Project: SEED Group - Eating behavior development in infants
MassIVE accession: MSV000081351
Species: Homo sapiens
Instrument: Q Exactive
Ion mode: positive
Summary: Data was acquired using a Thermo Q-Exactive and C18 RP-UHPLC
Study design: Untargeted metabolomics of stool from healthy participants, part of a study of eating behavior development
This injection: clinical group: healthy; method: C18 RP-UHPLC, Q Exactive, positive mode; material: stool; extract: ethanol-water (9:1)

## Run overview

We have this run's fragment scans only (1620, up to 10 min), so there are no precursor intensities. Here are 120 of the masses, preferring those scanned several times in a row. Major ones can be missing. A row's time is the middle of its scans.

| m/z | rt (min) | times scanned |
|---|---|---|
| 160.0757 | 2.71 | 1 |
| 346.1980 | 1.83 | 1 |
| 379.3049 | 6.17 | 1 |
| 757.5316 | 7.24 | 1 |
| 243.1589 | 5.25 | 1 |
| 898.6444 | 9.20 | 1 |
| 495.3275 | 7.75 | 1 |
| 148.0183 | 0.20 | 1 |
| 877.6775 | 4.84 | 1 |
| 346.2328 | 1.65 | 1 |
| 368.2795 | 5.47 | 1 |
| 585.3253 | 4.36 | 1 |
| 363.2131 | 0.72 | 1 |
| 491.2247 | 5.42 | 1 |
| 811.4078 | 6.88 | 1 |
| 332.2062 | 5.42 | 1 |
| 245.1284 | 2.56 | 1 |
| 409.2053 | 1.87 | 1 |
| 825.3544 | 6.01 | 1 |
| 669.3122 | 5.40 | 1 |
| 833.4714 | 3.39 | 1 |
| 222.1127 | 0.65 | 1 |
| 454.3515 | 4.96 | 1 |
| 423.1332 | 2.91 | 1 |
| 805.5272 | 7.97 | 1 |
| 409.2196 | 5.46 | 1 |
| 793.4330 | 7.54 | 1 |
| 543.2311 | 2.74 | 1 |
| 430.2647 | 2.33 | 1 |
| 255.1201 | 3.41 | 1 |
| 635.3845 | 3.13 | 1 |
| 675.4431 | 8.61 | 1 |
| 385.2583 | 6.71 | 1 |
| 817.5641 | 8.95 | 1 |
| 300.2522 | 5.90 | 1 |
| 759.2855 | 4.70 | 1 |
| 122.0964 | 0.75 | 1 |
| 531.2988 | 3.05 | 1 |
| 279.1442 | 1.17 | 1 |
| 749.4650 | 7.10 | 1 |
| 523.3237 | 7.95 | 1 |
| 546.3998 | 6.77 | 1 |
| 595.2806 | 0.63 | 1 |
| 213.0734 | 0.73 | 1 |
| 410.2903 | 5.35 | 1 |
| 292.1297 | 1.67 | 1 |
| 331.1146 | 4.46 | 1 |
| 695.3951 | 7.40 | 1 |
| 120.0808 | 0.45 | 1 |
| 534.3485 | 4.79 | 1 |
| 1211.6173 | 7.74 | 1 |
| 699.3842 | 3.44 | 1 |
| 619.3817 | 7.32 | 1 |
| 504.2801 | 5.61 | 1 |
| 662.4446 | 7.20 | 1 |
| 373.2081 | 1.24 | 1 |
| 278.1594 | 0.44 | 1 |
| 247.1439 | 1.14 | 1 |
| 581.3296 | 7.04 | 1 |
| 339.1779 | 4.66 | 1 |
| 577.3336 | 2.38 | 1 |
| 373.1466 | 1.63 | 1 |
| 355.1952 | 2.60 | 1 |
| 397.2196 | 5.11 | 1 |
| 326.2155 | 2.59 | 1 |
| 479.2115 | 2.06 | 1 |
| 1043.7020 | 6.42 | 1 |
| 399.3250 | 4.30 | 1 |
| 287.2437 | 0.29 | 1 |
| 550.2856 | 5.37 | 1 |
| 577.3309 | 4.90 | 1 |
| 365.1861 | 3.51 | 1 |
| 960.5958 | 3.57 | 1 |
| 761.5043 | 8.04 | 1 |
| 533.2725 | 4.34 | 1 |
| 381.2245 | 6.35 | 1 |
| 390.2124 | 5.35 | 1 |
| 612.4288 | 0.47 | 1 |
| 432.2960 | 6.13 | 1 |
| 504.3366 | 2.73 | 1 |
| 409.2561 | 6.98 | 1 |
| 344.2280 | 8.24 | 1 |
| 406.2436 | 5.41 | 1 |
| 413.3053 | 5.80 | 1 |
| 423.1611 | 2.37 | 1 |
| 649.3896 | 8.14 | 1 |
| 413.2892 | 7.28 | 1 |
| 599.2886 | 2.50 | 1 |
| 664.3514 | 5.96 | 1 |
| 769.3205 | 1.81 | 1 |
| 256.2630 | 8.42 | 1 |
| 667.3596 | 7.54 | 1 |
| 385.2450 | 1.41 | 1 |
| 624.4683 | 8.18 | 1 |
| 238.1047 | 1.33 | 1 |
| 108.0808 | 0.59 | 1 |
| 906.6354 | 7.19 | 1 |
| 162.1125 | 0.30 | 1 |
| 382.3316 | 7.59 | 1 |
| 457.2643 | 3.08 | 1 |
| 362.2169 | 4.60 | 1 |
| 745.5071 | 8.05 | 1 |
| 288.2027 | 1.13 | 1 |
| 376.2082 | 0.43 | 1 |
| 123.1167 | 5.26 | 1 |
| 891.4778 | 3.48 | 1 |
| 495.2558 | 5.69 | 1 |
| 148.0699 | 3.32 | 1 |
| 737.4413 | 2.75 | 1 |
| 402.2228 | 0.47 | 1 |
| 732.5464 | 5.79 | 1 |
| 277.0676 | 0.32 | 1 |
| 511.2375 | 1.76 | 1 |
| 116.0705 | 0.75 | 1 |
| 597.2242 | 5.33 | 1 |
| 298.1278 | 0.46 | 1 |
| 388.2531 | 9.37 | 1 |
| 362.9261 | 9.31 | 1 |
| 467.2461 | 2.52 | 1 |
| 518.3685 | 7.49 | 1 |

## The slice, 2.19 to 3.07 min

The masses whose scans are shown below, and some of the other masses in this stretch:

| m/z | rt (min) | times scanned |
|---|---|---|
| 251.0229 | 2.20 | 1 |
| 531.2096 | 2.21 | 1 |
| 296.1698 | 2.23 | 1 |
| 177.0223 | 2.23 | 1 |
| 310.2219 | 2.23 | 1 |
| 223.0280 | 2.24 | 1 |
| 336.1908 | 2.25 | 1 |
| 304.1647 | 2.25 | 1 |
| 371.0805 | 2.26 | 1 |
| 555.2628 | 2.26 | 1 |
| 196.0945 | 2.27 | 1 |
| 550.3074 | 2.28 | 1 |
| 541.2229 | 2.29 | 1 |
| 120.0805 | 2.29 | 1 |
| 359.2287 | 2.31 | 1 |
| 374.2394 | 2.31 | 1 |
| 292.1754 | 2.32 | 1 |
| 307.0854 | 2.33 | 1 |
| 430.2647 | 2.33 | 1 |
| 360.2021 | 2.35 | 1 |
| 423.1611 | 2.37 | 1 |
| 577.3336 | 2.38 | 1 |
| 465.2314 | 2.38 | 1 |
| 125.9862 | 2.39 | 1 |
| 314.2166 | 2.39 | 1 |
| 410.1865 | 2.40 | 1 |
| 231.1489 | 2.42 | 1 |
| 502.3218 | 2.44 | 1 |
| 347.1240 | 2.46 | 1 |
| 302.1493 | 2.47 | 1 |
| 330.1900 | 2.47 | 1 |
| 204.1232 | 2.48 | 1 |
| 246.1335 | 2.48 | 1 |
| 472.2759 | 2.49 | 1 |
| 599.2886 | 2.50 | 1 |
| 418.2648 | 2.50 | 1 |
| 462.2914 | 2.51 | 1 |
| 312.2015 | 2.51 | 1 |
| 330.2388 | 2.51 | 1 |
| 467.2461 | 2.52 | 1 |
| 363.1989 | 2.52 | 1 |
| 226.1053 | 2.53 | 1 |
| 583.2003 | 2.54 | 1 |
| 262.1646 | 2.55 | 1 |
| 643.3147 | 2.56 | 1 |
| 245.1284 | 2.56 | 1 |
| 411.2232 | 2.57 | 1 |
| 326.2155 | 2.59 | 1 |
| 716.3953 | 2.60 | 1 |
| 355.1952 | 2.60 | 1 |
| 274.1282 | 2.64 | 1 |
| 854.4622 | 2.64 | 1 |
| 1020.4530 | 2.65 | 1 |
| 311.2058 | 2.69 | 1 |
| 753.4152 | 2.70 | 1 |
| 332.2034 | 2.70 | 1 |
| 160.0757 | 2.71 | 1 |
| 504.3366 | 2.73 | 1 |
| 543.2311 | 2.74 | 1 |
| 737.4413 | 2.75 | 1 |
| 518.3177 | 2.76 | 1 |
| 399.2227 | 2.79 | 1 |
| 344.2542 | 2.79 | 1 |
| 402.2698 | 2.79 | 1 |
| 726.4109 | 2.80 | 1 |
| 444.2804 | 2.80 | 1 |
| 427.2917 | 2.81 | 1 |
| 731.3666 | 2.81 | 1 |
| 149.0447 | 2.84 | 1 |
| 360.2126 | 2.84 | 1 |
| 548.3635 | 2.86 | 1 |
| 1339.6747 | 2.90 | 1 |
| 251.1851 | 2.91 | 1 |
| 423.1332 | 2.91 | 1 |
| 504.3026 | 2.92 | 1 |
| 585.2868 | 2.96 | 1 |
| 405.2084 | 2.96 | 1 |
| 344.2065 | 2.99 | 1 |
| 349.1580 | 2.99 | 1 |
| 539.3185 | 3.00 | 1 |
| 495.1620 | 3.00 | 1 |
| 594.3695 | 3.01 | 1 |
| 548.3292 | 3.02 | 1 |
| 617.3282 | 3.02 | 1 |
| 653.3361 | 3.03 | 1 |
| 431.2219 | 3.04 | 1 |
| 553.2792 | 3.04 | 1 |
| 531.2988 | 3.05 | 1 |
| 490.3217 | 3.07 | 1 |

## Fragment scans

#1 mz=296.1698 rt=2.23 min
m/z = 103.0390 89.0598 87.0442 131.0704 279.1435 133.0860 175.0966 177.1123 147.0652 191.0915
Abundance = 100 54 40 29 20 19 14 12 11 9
[M+NH4]+ of C12H22O7; best candidate, uncertain: 1,4,7,10,13,16-hexaoxacyclooctadecan-2-one, O=C1COCCOCCOCCOCCOCCO1. (p = 0.65).
Candidates for C12H22O7 [M+NH4]+, with the chance of each: 65% 1,4,7,10,13,16-hexaoxacyclooctadecan-2-one, O=C1COCCOCCOCCOCCOCCO1; 35% something else
Assigned peaks: 87.0442 C4H7O2+; 89.0598 C4H9O2+; 103.0390 C4H7O3+; 131.0704 C6H11O3+; 147.0652 C6H11O4+; 175.0966 C8H15O4+; 177.1123 C8H17O4+; 191.0915 C8H15O5+; 279.1435 C12H23O7+

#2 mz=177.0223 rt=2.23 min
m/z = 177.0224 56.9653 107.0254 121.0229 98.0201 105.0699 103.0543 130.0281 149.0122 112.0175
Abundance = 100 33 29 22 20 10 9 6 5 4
Unassigned.

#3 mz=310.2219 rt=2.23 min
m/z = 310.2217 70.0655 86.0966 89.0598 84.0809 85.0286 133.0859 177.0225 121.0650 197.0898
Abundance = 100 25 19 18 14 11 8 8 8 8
Tentative composition C14H32NO6+. This scan alone may not settle the call. (p = 0.73).
Assigned peaks: 70.0655 C4H8N+; 84.0809 C5H10N+; 85.0286 C4H5O2+; 86.0966 C5H12N+; 89.0598 C4H9O2+; 121.0650 C8H9O+; 310.2217 C14H32NO6+ (precursor)

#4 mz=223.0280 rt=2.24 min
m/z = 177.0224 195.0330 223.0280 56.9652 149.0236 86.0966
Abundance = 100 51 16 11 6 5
Likely calcium adduct ion: CaC9H11O4+. (p = 0.56)

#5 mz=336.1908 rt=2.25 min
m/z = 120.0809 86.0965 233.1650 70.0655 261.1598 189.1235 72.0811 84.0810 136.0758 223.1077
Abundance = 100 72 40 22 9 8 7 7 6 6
Tentatively Leu-Phe-Gly, CC(C)CC(N)C(=O)NC(Cc1ccccc1)C(=O)NCC(=O)O or a related isomer (C17H25N3O4, [M+H]+). (p = 0.52). Likely class: Polypeptides.
Candidates for C17H25N3O4 [M+H]+, with the chance of each: 20% Leu-Phe-Gly, CC(C)CC(N)C(=O)NC(Cc1ccccc1)C(=O)NCC(=O)O; 7% Ile-Phe-Gly, CCC(C)C(N)C(=O)NC(Cc1ccccc1)C(=O)NCC(=O)O; 73% something else
Assigned peaks: 70.0655 C4H8N+; 72.0811 C4H10N+; 84.0810 C5H10N+; 86.0965 C5H12N+; 120.0809 C8H10N+; 136.0758 C8H10NO+; 189.1235 C8H17N2O3+; 223.1077 C11H15N2O3+; 233.1650 C14H21N2O+; 261.1598 C15H21N2O2+

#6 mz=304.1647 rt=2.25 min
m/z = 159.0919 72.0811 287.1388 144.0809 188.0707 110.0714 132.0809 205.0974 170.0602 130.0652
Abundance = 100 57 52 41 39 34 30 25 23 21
Likely Val-trp, CC(C)C(N)C(=O)NC(Cc1c[nH]c2ccccc12)C(=O)O or a close isomer (C16H21N3O3, [M+H]+). (p = 0.74). Likely class: Carboxylic acids and derivatives.
Assigned peaks: 72.0811 C4H10N+; 110.0714 C5H8N3+; 130.0652 C9H8N+; 132.0809 C9H10N+; 144.0809 C10H10N+; 159.0919 C10H11N2+; 170.0602 C11H8NO+; 188.0707 C11H10NO2+; 205.0974 C11H13N2O2+; 287.1388 C16H19N2O3+

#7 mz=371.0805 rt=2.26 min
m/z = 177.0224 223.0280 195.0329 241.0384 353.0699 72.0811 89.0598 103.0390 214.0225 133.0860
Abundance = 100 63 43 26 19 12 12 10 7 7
Reads as metal adduct ion. This scan alone may not settle the call. (p = 0.77)

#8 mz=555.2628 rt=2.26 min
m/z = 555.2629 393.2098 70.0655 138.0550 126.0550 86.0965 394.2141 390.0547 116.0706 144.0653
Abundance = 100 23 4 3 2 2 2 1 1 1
Neutral losses: C6H10O5 to 393.2098. Fragments with one fitting formula: 138.0550 C7H8NO2+, 126.0550 C6H8NO2+, 116.0706 C5H10NO2+, 86.0965 C5H12N+, 70.0655 C4H8N+. Possible markers: 70.0655 (proline immonium).

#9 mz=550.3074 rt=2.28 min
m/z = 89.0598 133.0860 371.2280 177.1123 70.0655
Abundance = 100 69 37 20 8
Ion C22H48NO14+, likely [M+NH4]+ of C22H44O14; structure open. (p = 0.98). Likely class: Organooxygen compounds.
Candidates for C22H44O14 [M+NH4]+, with the chance of each: 20% OCCOCCOCCOCCOCCOCCOCCOCCOC1OC(CO)C(O)C(O)C1O (in silico); 80% something else
Assigned peaks: 89.0598 C4H9O2+; 177.1123 C8H17O4+; 371.2280 C16H35O9+

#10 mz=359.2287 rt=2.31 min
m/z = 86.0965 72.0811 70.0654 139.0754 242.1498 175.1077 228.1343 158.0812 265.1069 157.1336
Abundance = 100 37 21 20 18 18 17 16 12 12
Ion C16H31N4O5+, likely [M+H]+ of C16H30N4O5; structure open. (p = 0.94).
Assigned peaks: 70.0654 C4H8N+; 72.0811 C4H10N+; 86.0965 C5H12N+; 139.0754 C8H11O2+; 157.1336 C8H17N2O+; 158.0812 C7H12NO3+; 175.1077 C7H15N2O3+; 228.1343 C10H18N3O3+; 242.1498 C11H20N3O3+

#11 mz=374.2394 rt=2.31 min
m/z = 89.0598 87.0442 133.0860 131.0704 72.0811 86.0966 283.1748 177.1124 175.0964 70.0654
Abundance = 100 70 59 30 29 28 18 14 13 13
Composition C15H36NO9+; not identified further. (p = 0.94). Likely class: Organooxygen compounds.
Assigned peaks: 87.0442 C4H7O2+; 89.0598 C4H9O2+; 131.0704 C6H11O3+; 175.0964 C8H15O4+; 177.1124 C8H17O4+; 283.1748 C12H27O7+

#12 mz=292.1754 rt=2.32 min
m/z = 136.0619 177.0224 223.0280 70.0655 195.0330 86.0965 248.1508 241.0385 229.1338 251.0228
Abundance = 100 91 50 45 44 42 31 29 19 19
Tentative composition C13H26NO6+. Another ion of the same compound would help confirm this.

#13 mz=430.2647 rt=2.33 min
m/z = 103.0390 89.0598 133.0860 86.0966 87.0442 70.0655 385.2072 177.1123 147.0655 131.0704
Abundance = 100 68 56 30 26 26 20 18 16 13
Composition C18H40NO10+; not identified further. (p = 1.00). Likely class: Carboxylic acids and derivatives.
Assigned peaks: 87.0442 C4H7O2+; 89.0598 C4H9O2+; 103.0390 C4H7O3+; 131.0704 C6H11O3+; 147.0655 C6H11O4+; 177.1123 C8H17O4+; 385.2072 C16H33O10+

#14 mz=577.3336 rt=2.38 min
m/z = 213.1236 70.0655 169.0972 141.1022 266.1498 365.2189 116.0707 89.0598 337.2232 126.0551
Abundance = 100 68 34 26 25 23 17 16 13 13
Ion C28H45N6O7+, likely [M+H]+ of C28H44N6O7; structure open. (p = 0.96). Likely class: Polypeptides.
Candidates for C28H44N6O7 [M+H]+, with the chance of each: 19% CC(N)C(=O)N1CCCC1C(=O)N1CCCC1C(=O)NC(C(=O)N1CCCC1C(=O)N1CCCC1C(=O)O)C(C)C (in silico); 81% something else
Assigned peaks: 70.0655 C4H8N+; 116.0707 C5H10NO2+; 126.0551 C6H8NO2+; 141.1022 C7H13N2O+; 169.0972 C8H13N2O2+; 213.1236 C10H17N2O3+; 266.1498 C13H20N3O3+; 365.2189 C18H29N4O4+

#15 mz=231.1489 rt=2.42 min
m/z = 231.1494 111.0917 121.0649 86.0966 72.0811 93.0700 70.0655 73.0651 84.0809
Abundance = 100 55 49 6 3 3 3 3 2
Composition C14H19N2O+; not identified further. (p = 0.97).
Assigned peaks: 70.0655 C4H8N+; 72.0811 C4H10N+; 73.0651 C4H9O+; 84.0809 C5H10N+; 86.0966 C5H12N+; 93.0700 C7H9+; 111.0917 C6H11N2+; 121.0649 C8H9O+; 231.1494 C14H19N2O+ (precursor)

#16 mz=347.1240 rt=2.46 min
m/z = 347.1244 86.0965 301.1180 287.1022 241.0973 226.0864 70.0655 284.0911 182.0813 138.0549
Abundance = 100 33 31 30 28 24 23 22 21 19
Ion C17H19N2O6+, likely [M+H]+ of C17H18N2O6; structure open. (p = 0.82).
Candidates for C17H18N2O6 [M+H]+, with the chance of each: 18% Miraxanthin V, O=C(O)C1=CC(=CC=NCCc2ccc(O)c(O)c2)CC(C(=O)O)N1; 6% O=Cc1cc(CCC(=O)O)c(Cc2[nH]c(C=O)cc2CCC(=O)O)[nH]1; 3% NC(C(=O)NC(Cc1ccc(O)cc1)C(=O)O)c1cc(O)cc(O)c1 (in silico); 73% something else
Assigned peaks: 70.0655 C4H8N+; 86.0965 C5H12N+; 138.0549 C7H8NO2+; 182.0813 C9H12NO3+; 226.0864 C14H12NO2+; 241.0973 C14H13N2O2+; 284.0911 C16H14NO4+; 287.1022 C15H15N2O4+; 301.1180 C16H17N2O4+; 347.1244 C17H19N2O6+ (precursor)

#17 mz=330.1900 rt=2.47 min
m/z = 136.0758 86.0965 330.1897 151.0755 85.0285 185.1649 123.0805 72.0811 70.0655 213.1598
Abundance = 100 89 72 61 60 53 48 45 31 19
Lipid: CAR 9:2;O2 (C16H27NO6, [M+H]+).
Assigned peaks: 70.0655 C4H8N+; 72.0811 C4H10N+; 85.0285 C4H5O2+; 86.0965 C5H12N+; 123.0805 C8H11O+; 136.0758 C8H10NO+; 151.0755 C9H11O2+; 330.1897 C16H28NO6+ (precursor)

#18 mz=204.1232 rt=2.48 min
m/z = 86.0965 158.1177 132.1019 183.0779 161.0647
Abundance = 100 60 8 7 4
Composition C9H18NO4+; not identified further. (p = 1.00). Likely class: Carboxylic acids and derivatives.
Assigned peaks: 86.0965 C5H12N+; 132.1019 C6H14NO2+; 158.1177 C8H16NO2+

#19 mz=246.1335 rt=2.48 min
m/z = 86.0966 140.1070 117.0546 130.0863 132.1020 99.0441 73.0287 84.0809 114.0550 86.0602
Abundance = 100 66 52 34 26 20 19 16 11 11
Ion C11H20NO5+, likely [M+H]+ of C11H19NO5; structure open. (p = 0.81). Likely class: Carboxylic acids and derivatives.
Assigned peaks: 73.0287 C3H5O2+; 84.0809 C5H10N+; 86.0602 C4H8NO+; 86.0966 C5H12N+; 99.0441 C5H7O2+; 114.0550 C5H8NO2+; 117.0546 C5H9O3+; 130.0863 C6H12NO2+; 132.1020 C6H14NO2+; 140.1070 C8H14NO+

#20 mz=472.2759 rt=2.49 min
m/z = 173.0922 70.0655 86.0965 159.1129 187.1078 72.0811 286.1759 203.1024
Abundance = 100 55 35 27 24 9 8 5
Ion C21H38N5O7+, likely [M+H]+ of C21H37N5O7; structure open. (p = 0.98).
Assigned peaks: 70.0655 C4H8N+; 72.0811 C4H10N+; 86.0965 C5H12N+; 159.1129 C7H15N2O2+; 173.0922 C7H13N2O3+; 187.1078 C8H15N2O3+; 203.1024 C8H15N2O4+; 286.1759 C13H24N3O4+

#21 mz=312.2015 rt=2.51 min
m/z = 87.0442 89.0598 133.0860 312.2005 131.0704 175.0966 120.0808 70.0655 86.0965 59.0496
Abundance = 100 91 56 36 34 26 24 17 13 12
Composition C13H30NO7+; not identified further. (p = 1.00).
Assigned peaks: 59.0496 C3H7O+; 87.0442 C4H7O2+; 89.0598 C4H9O2+; 131.0704 C6H11O3+; 312.2005 C13H30NO7+ (precursor)

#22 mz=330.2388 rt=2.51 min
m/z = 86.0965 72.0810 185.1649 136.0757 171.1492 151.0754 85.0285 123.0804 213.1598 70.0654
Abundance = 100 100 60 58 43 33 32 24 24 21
Ion C16H32N3O4+, likely [M+H]+ of C16H31N3O4; structure open. (p = 0.97).
Candidates for C16H31N3O4 [M+H]+, with the chance of each: 5% Ile-Val-Val, CCC(C)C(N)C(=O)NC(C(=O)NC(C(=O)O)C(C)C)C(C)C; 5% Leu-Val-Val, CC(C)CC(N)C(=O)NC(C(=O)NC(C(=O)O)C(C)C)C(C)C; 90% something else
Assigned peaks: 70.0654 C4H8N+; 72.0810 C4H10N+; 85.0285 C4H5O2+; 86.0965 C5H12N+; 123.0804 C8H11O+; 136.0757 C8H10NO+; 151.0754 C9H11O2+; 171.1492 C9H19N2O+; 185.1649 C10H21N2O+; 213.1598 C11H21N2O2+

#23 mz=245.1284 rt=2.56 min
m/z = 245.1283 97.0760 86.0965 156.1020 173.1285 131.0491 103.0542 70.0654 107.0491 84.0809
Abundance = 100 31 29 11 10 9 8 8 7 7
Tentative composition C14H17N2O2+. (p = 0.84).
Assigned peaks: 70.0654 C4H8N+; 84.0809 C5H10N+; 86.0965 C5H12N+; 97.0760 C5H9N2+; 103.0542 C8H7+; 107.0491 C7H7O+; 131.0491 C9H7O+; 156.1020 C8H14NO2+; 245.1283 C14H17N2O2+ (precursor)

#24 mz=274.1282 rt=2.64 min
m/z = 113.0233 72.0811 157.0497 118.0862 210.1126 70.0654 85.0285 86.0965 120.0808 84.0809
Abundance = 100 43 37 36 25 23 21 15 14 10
Ion C12H20NO6+, likely [M+H]+ of C12H19NO6; structure open. (p = 0.92). Likely class: Carboxylic acids and derivatives.
Assigned peaks: 70.0654 C4H8N+; 72.0811 C4H10N+; 84.0809 C5H10N+; 85.0285 C4H5O2+; 86.0965 C5H12N+; 113.0233 C5H5O3+; 118.0862 C5H12NO2+; 120.0808 C8H10N+; 157.0497 C7H9O4+; 210.1126 C11H16NO3+

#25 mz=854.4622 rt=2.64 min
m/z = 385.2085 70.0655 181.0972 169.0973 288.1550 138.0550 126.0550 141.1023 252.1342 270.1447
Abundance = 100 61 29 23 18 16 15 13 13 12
Fragments with one fitting formula: 169.0973 C8H13N2O2+, 141.1023 C7H13N2O+, 138.0550 C7H8NO2+, 126.0550 C6H8NO2+, 70.0655 C4H8N+. Possible markers: 70.0655 (proline immonium).

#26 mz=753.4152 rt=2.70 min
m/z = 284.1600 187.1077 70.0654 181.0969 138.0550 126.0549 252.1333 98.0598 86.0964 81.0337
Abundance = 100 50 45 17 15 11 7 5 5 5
Fragments with one fitting formula: 138.0550 C7H8NO2+, 126.0549 C6H8NO2+, 86.0964 C5H12N+, 81.0337 C5H5O+, 70.0654 C4H8N+. Possible markers: 70.0654 (proline immonium).

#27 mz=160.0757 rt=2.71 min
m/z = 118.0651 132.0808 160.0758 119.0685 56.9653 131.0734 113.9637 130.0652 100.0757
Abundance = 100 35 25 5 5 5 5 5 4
Composition C10H10NO+; not identified further. (p = 1.00). Likely class: Indoles and derivatives. May be an in-source fragment.
Assigned peaks: 118.0651 C8H8N+; 130.0652 C9H8N+; 132.0808 C9H10N+; 160.0758 C10H10NO+ (precursor)

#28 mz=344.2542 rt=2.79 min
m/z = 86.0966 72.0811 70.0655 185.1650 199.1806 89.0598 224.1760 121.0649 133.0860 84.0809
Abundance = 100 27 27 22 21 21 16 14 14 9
Ion C17H34N3O4+, likely [M+H]+ of C17H33N3O4; structure open. (p = 0.91).
Assigned peaks: 70.0655 C4H8N+; 72.0811 C4H10N+; 84.0809 C5H10N+; 86.0966 C5H12N+; 121.0649 C8H9O+; 185.1650 C10H21N2O+; 199.1806 C11H23N2O+; 224.1760 C12H22N3O+

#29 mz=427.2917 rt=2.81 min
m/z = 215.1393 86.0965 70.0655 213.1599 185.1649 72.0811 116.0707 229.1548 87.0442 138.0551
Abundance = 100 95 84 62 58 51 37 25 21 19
Ion C21H39N4O5+, likely [M+H]+ of C21H38N4O5; structure open. (p = 0.92). Likely class: Polypeptides.
Candidates for C21H38N4O5 [M+H]+, with the chance of each: 15% CC(C)CC(NC(=O)C(N)C(C)C)C(=O)N1CCCC1C(=O)NC(C(=O)O)C(C)C; 7% CCC(C)C(NC(=O)C(N)C(C)C)C(=O)N1CCCC1C(=O)NC(C(=O)O)C(C)C (in silico); 78% something else
Assigned peaks: 70.0655 C4H8N+; 72.0811 C4H10N+; 86.0965 C5H12N+; 87.0442 C4H7O2+; 116.0707 C5H10NO2+; 138.0551 C7H8NO2+; 185.1649 C10H21N2O+; 213.1599 C11H21N2O2+; 215.1393 C10H19N2O3+; 229.1548 C11H21N2O3+

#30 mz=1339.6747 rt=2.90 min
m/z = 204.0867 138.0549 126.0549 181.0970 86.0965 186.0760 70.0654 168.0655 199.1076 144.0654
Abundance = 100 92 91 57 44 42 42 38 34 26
Fragments with one fitting formula: 168.0655 C8H10NO3+, 144.0654 C6H10NO3+, 138.0549 C7H8NO2+, 126.0549 C6H8NO2+, 86.0965 C5H12N+, 70.0654 C4H8N+. Possible markers: 86.0965 (leucine or isoleucine immonium), 70.0654 (proline immonium).

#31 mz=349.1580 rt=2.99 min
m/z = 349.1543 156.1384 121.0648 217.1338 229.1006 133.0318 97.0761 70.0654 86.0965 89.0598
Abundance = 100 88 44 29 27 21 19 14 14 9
Formula candidates: C18H25N2O3S+, score 0.68. If right, neutral C18H24N2O3S, [M+H]+. If C18H25N2O3S+: assigned product ions: 229.1006 C10H17N2O2S+, 217.1338 C13H17N2O+, 156.1384 C9H18NO+, 133.0318 C5H9O2S+, 121.0648 C8H9O+, 97.0761 C5H9N2+, 86.0965 C5H12N+, 70.0654 C4H8N+.

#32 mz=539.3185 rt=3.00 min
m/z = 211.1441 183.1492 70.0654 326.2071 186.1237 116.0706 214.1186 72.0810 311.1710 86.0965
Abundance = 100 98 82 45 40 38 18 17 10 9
Ion C25H43N6O7+, likely [M+H]+ of C25H42N6O7; structure open. (p = 1.00). Likely class: Polypeptides.
Candidates for C25H42N6O7 [M+H]+, with the chance of each: 8% CCC(C)C(NC(=O)C1CCCN1C(=O)C(NC(=O)C(N)CC(N)=O)C(C)C)C(=O)N1CCCC1C(=O)O (in silico); 5% CC(C)CC(NC(=O)C1CCCN1C(=O)C(NC(=O)C(N)CC(N)=O)C(C)C)C(=O)N1CCCC1C(=O)O (in silico); 87% something else
Assigned peaks: 70.0654 C4H8N+; 72.0810 C4H10N+; 86.0965 C5H12N+; 116.0706 C5H10NO2+; 183.1492 C10H19N2O+; 186.1237 C8H16N3O2+; 211.1441 C11H19N2O2+; 214.1186 C9H16N3O3+; 311.1710 C14H23N4O4+; 326.2071 C16H28N3O4+

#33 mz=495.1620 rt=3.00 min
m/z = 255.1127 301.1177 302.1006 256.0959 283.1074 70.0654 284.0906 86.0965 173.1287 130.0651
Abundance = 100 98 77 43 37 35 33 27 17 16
Fragments with one fitting formula: 173.1287 C8H17N2O2+, 130.0651 C9H8N+, 86.0965 C5H12N+, 70.0654 C4H8N+. Possible markers: 130.0651 (indole methylene), 86.0965 (leucine or isoleucine immonium), 70.0654 (proline immonium). Formula candidates: C22H27N2O11+, score 0.17.

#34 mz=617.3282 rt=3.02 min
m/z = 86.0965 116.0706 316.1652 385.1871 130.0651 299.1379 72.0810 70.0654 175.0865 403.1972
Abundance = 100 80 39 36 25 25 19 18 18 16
Ion C30H45N6O8+, likely [M+H]+ of C30H44N6O8; structure open. (p = 0.93). Likely class: Carboxylic acids and derivatives.
Assigned peaks: 70.0654 C4H8N+; 72.0810 C4H10N+; 86.0965 C5H12N+; 116.0706 C5H10NO2+; 130.0651 C9H8N+; 175.0865 C10H11N2O+; 316.1652 C17H22N3O3+; 403.1972 C20H27N4O5+

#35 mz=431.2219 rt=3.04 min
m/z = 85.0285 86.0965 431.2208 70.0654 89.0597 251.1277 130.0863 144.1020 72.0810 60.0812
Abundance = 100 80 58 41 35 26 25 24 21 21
Fragments with one fitting formula: 144.1020 C7H14NO2+, 130.0863 C6H12NO2+, 89.0597 C4H9O2+, 86.0965 C5H12N+, 85.0285 C4H5O2+, 72.0810 C4H10N+, 70.0654 C4H8N+, 60.0812 C3H10N+. Possible markers: 89.0597 (polyethylene glycol unit), 86.0965 (leucine or isoleucine immonium), 85.0285 (the acylcarnitine marker). Formula candidates: C20H35N2O6S+, score 0.10.

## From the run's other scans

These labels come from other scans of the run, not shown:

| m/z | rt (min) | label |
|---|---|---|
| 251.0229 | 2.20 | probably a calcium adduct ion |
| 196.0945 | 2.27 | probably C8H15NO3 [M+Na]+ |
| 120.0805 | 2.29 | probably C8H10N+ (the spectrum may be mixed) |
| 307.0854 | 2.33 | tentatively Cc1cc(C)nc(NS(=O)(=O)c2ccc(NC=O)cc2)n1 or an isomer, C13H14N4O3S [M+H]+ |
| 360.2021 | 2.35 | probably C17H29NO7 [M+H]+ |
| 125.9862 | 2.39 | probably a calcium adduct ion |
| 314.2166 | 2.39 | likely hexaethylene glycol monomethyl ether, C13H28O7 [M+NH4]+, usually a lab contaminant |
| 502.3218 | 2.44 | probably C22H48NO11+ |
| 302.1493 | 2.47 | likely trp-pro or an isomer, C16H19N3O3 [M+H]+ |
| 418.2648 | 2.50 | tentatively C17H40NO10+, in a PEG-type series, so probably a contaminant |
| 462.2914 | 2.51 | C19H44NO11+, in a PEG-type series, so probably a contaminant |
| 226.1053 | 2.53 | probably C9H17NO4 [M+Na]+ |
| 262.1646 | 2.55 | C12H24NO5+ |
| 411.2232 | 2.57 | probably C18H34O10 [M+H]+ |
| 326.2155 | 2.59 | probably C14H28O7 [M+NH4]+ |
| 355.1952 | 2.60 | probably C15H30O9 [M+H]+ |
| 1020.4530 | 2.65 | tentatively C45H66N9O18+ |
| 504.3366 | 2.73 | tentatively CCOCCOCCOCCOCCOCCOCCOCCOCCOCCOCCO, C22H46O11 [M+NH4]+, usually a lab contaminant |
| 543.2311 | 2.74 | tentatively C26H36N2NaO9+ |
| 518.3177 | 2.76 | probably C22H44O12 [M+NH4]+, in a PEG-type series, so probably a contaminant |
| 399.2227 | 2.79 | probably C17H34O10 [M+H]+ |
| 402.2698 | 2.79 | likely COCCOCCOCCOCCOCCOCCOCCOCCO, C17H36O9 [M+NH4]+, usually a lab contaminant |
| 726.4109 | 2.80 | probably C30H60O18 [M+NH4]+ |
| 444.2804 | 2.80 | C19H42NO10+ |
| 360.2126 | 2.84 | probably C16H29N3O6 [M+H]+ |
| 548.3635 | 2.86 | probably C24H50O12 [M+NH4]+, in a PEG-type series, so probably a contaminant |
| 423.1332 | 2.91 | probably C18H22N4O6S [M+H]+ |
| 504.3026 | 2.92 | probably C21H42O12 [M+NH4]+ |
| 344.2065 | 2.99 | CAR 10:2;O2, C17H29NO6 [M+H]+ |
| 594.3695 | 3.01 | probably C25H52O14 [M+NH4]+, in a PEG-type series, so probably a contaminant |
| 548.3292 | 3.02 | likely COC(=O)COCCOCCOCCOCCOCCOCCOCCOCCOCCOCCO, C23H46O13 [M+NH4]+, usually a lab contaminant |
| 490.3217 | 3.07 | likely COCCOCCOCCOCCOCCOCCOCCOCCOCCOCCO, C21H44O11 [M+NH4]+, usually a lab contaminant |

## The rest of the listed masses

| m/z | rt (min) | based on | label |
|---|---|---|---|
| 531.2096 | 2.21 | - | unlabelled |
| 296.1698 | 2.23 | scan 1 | tentatively 1,4,7,10,13,16-hexaoxacyclooctadecan-2-one, C12H22O7 [M+NH4]+, usually a lab contaminant |
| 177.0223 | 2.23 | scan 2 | unlabelled |
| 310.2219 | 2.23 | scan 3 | tentatively C14H32NO6+ |
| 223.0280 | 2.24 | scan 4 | probably a calcium adduct ion |
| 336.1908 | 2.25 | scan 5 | tentatively Leu-Phe-Gly or an isomer, C17H25N3O4 [M+H]+ |
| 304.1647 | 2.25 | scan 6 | likely Val-trp or an isomer, C16H21N3O3 [M+H]+ |
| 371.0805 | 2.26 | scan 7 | probably a metal adduct ion |
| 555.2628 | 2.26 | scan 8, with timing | probably [M+Na]+ of the molecule that gives 550.3074 (C22H44O14) |
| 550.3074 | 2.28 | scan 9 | probably C22H44O14 [M+NH4]+ |
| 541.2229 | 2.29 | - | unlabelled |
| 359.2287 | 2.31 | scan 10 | probably C16H30N4O5 [M+H]+ |
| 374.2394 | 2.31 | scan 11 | C15H36NO9+, in a PEG-type series, so probably a contaminant |
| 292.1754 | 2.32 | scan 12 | tentatively C13H26NO6+ |
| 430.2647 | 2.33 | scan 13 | C18H40NO10+, in a PEG-type series, so probably a contaminant |
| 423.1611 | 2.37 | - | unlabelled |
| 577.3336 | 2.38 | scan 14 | probably C28H44N6O7 [M+H]+ |
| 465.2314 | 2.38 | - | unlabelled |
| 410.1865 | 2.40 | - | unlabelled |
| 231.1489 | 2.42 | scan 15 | C14H19N2O+ |
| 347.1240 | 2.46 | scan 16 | probably C17H18N2O6 [M+H]+ |
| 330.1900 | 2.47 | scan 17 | CAR 9:2;O2, C16H27NO6 [M+H]+ |
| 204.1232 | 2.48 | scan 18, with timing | probably [M+H]+ of the molecule that gives 226.1053 (C9H17NO4) |
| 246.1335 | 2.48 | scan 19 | probably C11H19NO5 [M+H]+ |
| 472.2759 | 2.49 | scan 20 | probably C21H37N5O7 [M+H]+ |
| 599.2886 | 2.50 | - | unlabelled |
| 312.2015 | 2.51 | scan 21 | C13H30NO7+ |
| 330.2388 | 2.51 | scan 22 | probably C16H31N3O4 [M+H]+ |
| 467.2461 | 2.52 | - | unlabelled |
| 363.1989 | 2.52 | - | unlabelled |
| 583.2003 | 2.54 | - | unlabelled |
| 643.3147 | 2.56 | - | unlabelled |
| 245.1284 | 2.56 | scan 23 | tentatively C14H17N2O2+ |
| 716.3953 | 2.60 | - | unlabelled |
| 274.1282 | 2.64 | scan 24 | probably C12H19NO6 [M+H]+ |
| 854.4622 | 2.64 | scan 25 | unlabelled |
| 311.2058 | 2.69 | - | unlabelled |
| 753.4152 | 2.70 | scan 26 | unlabelled |
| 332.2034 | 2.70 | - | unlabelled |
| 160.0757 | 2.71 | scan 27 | C10H10NO+ |
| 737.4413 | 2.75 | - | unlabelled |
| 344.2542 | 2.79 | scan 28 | probably C17H33N3O4 [M+H]+ |
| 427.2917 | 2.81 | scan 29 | probably C21H38N4O5 [M+H]+ |
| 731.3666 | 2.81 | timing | probably [M+Na]+ of the molecule that gives 726.4109 (C30H60O18) |
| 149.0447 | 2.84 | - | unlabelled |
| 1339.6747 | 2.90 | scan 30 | unlabelled |
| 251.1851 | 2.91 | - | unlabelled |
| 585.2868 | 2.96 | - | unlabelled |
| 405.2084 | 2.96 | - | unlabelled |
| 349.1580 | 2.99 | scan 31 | unlabelled |
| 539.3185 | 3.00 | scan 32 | probably C25H42N6O7 [M+H]+ |
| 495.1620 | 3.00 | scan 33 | unlabelled |
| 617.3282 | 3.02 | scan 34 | probably C30H44N6O8 [M+H]+ |
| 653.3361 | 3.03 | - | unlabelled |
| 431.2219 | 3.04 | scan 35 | unlabelled |
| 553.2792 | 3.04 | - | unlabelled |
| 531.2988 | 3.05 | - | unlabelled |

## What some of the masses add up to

- At 2.28 min, 2 masses probably come from one molecule, C22H44O14: 550.3074 [M+NH4]+ and 555.2628 [M+Na]+.
- At 2.53 min, 2 masses probably come from one molecule, C9H17NO4: 226.1053 [M+Na]+ and 204.1232 [M+H]+.
- At 2.80 min, 2 masses probably come from one molecule, C30H60O18: 726.4109 [M+NH4]+ and 731.3666 [M+Na]+.